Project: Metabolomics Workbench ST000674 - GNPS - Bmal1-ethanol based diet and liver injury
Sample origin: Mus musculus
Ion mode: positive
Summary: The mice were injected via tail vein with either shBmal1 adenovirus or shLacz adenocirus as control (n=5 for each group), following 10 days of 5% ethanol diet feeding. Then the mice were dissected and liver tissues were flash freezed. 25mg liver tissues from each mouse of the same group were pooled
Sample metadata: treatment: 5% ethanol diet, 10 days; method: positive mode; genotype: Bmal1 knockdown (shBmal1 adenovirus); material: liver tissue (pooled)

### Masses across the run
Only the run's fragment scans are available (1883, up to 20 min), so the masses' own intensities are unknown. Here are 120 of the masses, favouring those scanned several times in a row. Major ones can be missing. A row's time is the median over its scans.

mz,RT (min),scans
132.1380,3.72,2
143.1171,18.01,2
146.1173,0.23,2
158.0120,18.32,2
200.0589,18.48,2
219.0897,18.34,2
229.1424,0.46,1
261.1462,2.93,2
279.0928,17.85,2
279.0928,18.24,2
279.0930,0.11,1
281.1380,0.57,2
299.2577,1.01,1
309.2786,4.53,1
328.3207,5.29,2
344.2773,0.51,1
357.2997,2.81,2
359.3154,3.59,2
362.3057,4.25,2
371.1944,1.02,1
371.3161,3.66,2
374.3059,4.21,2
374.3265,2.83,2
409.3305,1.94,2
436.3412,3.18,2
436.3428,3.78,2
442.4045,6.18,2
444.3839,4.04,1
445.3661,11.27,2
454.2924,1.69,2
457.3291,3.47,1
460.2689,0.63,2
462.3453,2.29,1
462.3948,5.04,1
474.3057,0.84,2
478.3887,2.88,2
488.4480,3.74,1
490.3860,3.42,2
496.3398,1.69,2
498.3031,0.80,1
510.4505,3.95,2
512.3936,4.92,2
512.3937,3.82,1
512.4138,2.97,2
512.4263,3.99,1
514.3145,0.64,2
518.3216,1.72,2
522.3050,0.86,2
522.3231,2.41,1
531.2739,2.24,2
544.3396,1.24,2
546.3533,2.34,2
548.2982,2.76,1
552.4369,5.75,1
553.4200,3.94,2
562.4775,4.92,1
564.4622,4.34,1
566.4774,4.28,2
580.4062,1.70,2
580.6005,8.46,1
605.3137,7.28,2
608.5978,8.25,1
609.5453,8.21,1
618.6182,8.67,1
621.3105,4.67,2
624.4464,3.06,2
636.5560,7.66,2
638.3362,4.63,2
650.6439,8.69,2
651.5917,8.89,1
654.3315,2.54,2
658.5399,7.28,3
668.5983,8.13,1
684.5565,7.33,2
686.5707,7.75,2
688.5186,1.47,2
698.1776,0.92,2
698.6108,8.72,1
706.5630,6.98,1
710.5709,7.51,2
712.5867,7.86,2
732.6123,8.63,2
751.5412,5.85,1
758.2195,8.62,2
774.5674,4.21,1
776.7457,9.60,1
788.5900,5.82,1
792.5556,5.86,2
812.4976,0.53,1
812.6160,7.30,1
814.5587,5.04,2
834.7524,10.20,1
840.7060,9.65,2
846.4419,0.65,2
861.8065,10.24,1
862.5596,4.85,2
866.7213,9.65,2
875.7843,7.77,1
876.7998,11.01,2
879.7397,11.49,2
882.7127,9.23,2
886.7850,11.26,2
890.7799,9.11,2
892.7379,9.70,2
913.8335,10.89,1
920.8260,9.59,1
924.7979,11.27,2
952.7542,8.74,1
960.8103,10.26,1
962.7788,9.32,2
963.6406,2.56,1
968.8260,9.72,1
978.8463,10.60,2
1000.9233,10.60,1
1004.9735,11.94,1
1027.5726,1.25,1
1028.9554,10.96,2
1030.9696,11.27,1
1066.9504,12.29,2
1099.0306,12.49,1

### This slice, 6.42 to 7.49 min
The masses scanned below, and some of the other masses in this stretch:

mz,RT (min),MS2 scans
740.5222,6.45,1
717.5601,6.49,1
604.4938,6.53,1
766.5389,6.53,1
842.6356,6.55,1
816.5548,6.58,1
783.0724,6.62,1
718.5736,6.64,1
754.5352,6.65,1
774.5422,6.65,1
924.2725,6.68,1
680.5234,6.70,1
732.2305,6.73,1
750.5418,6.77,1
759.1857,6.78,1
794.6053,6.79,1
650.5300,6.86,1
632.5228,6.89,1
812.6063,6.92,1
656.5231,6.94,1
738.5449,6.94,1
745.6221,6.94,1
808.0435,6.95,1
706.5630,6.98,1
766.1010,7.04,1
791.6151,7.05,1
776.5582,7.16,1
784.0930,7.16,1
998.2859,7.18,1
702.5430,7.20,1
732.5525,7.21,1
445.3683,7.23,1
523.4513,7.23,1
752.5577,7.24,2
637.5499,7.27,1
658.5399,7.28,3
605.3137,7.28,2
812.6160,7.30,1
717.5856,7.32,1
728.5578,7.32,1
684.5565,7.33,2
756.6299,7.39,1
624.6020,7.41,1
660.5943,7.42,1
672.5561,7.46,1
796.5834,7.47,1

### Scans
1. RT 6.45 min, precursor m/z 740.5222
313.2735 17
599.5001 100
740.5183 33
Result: Fragments are those of a phosphatidylethanolamine. Mass fits PE 36:4, C41H74NO8P, as [M+H]+.
Fragment ions: 313.2735 C19H37O3+ | 599.5001 C39H67O4+ | 740.5183 C41H75NO8P+ precursor

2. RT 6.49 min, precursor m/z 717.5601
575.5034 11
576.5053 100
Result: Composition C40H79NO7P+; not identified further. Class: Glycerophospholipids. The selected precursor is its M+1 isotope peak.

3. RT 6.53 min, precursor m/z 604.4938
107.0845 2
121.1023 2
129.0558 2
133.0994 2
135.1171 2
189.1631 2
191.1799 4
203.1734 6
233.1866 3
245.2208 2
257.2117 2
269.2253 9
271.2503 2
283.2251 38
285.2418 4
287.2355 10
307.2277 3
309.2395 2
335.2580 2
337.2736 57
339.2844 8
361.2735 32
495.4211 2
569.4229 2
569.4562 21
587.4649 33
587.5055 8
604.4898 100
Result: Level 3: DG 34:5 | C37H62O5 | [M+NH4]+.
Fragment ions: 191.1799 C14H23+ | 269.2253 C20H29+ | 285.2418 C17H33O3+ | 287.2355 C20H31O+ | 307.2277 C19H31O3+ | 337.2736 C21H37O3+ | 361.2735 C23H37O3+ | 569.4562 C37H61O4+ loss of H2O + NH3 | 587.4649 C37H63O5+ loss of NH3 | 604.4898 C37H66NO5+ precursor

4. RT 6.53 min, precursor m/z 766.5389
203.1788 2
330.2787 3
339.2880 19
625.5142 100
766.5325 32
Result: phosphatidylethanolamine; PE 38:5; C43H76NO8P; [M+H]+.
Fragment ions: 339.2880 C21H39O3+ | 766.5325 C43H77NO8P+ precursor

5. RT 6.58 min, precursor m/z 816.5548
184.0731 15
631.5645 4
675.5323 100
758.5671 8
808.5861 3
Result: Best ion formula, uncertain: C47H79NO8P+.

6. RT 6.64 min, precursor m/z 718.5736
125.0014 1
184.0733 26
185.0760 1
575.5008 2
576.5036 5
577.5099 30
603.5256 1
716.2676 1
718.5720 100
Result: Lipid: PC O-32:1 (C40H80NO7P, [M+H]+).
Fragment ions: 184.0733 C5H15NO4P+ | 575.5008 C37H67O4+ | 718.5720 C40H81NO7P+ precursor

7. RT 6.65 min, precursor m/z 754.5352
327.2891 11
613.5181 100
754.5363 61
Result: Composition C42H77NO8P+; not identified further.
Fragment ions: 327.2891 C20H39O3+ | 613.5181 C40H69O4+ | 754.5363 C42H77NO8P+ precursor

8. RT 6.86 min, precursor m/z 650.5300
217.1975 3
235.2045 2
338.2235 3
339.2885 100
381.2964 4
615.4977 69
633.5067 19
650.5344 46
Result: Tentative formulas, best first: C34H72N3O8+, score 0.69. The first would be C34H68N2O8 as [M+NH4]+. If C34H72N3O8+: assigned ions: 633.5067 C34H69N2O8+, 615.4977 C34H67N2O7+, 339.2885 C21H39O3+. Precursor loses NH3 to 633.5067.

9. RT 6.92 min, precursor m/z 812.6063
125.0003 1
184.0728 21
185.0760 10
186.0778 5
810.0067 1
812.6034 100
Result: Probably PC 38:4, C46H84NO8P, as [M+H]+. The selected precursor is its M+2 isotope peak.

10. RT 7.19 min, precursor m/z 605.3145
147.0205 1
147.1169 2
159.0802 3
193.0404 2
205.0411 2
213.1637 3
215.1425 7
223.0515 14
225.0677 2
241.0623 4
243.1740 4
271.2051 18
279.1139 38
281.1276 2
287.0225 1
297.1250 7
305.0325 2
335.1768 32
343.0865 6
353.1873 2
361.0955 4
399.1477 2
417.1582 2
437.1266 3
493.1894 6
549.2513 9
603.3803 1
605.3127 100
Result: Tentative: Bis (2,4-di-tert-butylphenyl) pentaerythritol diphosphite (C33H50O6P2, [M+H]+), CC(C)(C)c1ccc(OP2OCC3(CO2)COP(Oc2ccc(C(C)(C)C)cc2C(C)(C)C)OC3)c(C(C)(C)C)c1, or a close isomer.
Fragment ions: 159.0802 C11H11O+ | 213.1637 C16H21+ | 215.1425 C15H19O+ | 223.0515 C11H12O3P+ | 243.1740 C17H23O+ | 271.2051 C19H27O+ | 279.1139 C15H20O3P+ | 335.1768 C19H28O3P+ | 605.3127 C33H51O6P2+ precursor

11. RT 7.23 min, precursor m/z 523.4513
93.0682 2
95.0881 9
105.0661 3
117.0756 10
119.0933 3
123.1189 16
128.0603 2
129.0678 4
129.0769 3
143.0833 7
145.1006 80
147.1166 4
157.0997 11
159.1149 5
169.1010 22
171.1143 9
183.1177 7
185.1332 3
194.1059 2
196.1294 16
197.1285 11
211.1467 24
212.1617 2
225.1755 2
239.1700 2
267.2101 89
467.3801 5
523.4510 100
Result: Tentative formulas, best first: C36H59O2+, score 0.68. If C36H59O2+: assigned ions: 267.2101 C20H27+, 183.1177 C14H15+, 169.1010 C13H13+, 147.1166 C11H15+, 145.1006 C11H13+.

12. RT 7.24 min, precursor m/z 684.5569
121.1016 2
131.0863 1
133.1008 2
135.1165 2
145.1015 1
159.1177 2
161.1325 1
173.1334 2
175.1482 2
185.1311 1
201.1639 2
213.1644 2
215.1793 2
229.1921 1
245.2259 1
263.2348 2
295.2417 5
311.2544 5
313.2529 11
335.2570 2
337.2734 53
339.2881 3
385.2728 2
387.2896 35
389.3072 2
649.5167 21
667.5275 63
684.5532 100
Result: DG 18:2_22:5, C43H70O5, [M+NH4]+; diacylglycerol by its class-specific fragments.
Fragment ions: 295.2417 C22H31+ | 313.2529 C22H33O+ | 337.2734 C21H37O3+ | 339.2881 C21H39O3+ | 387.2896 C25H39O3+ | 649.5167 C43H69O4+ loss of H2O + NH3 | 667.5275 C43H71O5+ loss of NH3 | 684.5532 C43H74NO5+ precursor

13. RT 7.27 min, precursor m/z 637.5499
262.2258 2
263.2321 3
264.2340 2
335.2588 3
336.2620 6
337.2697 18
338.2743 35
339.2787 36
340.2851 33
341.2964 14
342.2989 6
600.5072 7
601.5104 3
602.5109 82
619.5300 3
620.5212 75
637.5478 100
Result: Best ion formula, uncertain: C38H73N2O5+.

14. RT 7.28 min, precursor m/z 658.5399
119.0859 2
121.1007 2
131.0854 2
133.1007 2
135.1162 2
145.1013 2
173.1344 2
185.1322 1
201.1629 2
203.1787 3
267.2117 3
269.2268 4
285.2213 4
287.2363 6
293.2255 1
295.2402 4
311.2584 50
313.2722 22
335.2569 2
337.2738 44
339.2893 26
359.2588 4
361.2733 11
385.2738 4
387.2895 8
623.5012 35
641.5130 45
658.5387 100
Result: Fragments are those of a diacylglycerol. Mass fits DG 38:6, C41H68O5, as [M+NH4]+.
Fragment ions: 203.1787 C15H23+ | 267.2117 C20H27+ | 269.2268 C20H29+ | 285.2213 C20H29O+ | 287.2363 C20H31O+ | 311.2584 C19H35O3+ | 313.2722 C19H37O3+ | 335.2569 C21H35O3+ | 337.2738 C21H37O3+ | 339.2893 C21H39O3+ | 359.2588 C23H35O3+ | 361.2733 C23H37O3+ | 385.2738 C25H37O3+ | 387.2895 C25H39O3+ | 623.5012 C41H67O4+ loss of H2O + NH3 | 641.5130 C41H69O5+ loss of NH3 | 658.5387 C41H72NO5+ precursor

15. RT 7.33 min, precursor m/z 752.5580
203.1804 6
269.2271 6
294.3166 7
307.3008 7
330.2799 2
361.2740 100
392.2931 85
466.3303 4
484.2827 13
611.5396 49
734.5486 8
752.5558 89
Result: [M+H]+ of PE O-38:5, C43H78NO7P.
Fragment ions: 203.1804 C15H23+ | 269.2271 C20H29+ | 294.3166 C20H40N+ | 307.3008 C21H39O+ | 361.2740 C23H37O3+ | 466.3303 C23H49NO6P+ | 484.2827 C25H43NO6P+ | 611.5396 C41H71O3+ | 734.5486 C43H77NO6P+ loss of H2O | 752.5558 C43H79NO7P+ precursor

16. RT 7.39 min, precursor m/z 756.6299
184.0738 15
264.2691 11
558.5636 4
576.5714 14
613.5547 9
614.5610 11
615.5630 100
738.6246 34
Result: Composition C44H86NO8+; not identified further.

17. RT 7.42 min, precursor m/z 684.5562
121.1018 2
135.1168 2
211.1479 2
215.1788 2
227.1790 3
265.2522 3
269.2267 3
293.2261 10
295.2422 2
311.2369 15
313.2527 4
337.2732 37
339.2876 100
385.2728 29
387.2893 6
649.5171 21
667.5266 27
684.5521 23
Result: DG 40:7, C43H70O5, [M+NH4]+; diacylglycerol by its class-specific fragments.
Fragment ions: 293.2261 C22H29+ | 311.2369 C22H31O+ | 337.2732 C21H37O3+ | 339.2876 C21H39O3+ | 385.2728 C25H37O3+ | 387.2893 C25H39O3+ | 649.5171 C43H69O4+ loss of H2O + NH3 | 667.5266 C43H71O5+ loss of NH3 | 684.5521 C43H74NO5+ precursor

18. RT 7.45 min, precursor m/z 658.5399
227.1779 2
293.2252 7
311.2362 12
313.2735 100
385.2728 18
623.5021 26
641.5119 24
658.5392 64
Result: Lipid: DG 16:0_22:6 (C41H68O5, [M+NH4]+).
Fragment ions: 293.2252 C22H29+ | 311.2362 C22H31O+ | 313.2735 C19H37O3+ | 385.2728 C25H37O3+ | 623.5021 C41H67O4+ loss of H2O + NH3 | 641.5119 C41H69O5+ loss of NH3 | 658.5392 C41H72NO5+ precursor

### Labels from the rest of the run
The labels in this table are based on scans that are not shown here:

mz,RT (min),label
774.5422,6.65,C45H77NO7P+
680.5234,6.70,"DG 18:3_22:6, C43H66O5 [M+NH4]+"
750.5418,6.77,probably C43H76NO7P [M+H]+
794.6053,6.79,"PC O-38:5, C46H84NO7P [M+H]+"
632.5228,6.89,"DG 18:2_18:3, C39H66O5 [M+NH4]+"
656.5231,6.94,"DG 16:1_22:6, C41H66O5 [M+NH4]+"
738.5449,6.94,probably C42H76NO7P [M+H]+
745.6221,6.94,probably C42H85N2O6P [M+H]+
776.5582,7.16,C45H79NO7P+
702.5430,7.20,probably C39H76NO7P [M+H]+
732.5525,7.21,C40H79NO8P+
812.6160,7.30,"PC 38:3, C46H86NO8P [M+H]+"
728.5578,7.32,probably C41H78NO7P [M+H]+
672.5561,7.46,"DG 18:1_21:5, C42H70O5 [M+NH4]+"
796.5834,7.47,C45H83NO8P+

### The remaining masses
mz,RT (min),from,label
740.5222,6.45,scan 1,"PE 36:4, C41H74NO8P [M+H]+"
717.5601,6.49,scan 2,perhaps an isotope peak of C40H79NO7P+
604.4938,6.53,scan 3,"DG 34:5, C37H62O5 [M+NH4]+"
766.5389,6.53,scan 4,"PE 38:5, C43H76NO8P [M+H]+"
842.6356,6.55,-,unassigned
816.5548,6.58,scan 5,tentatively C47H79NO8P+
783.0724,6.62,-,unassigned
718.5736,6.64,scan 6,"PC O-32:1, C40H80NO7P [M+H]+"
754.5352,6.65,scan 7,C42H77NO8P+
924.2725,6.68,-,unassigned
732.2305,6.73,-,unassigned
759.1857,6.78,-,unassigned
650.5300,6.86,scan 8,unassigned
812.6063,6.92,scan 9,perhaps an isotope peak of C46H85NO8P+
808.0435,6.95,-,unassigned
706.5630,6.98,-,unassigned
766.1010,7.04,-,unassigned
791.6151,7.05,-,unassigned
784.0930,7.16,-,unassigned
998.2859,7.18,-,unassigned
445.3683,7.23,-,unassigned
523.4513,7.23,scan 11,unassigned
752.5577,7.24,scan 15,"PE O-38:5, C43H78NO7P [M+H]+"
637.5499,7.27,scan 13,tentatively C38H73N2O5+
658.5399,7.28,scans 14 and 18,"DG 38:6, C41H68O5 [M+NH4]+"
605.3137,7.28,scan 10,"tentatively Bis (2,4-di-tert-butylphenyl) pentaerythritol diphosphite or an isomer, C33H50O6P2 [M+H]+, usually a lab contaminant"
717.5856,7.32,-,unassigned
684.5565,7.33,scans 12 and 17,"DG 18:2_22:5, C43H70O5 [M+NH4]+"
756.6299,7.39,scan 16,probably C44H86NO8+
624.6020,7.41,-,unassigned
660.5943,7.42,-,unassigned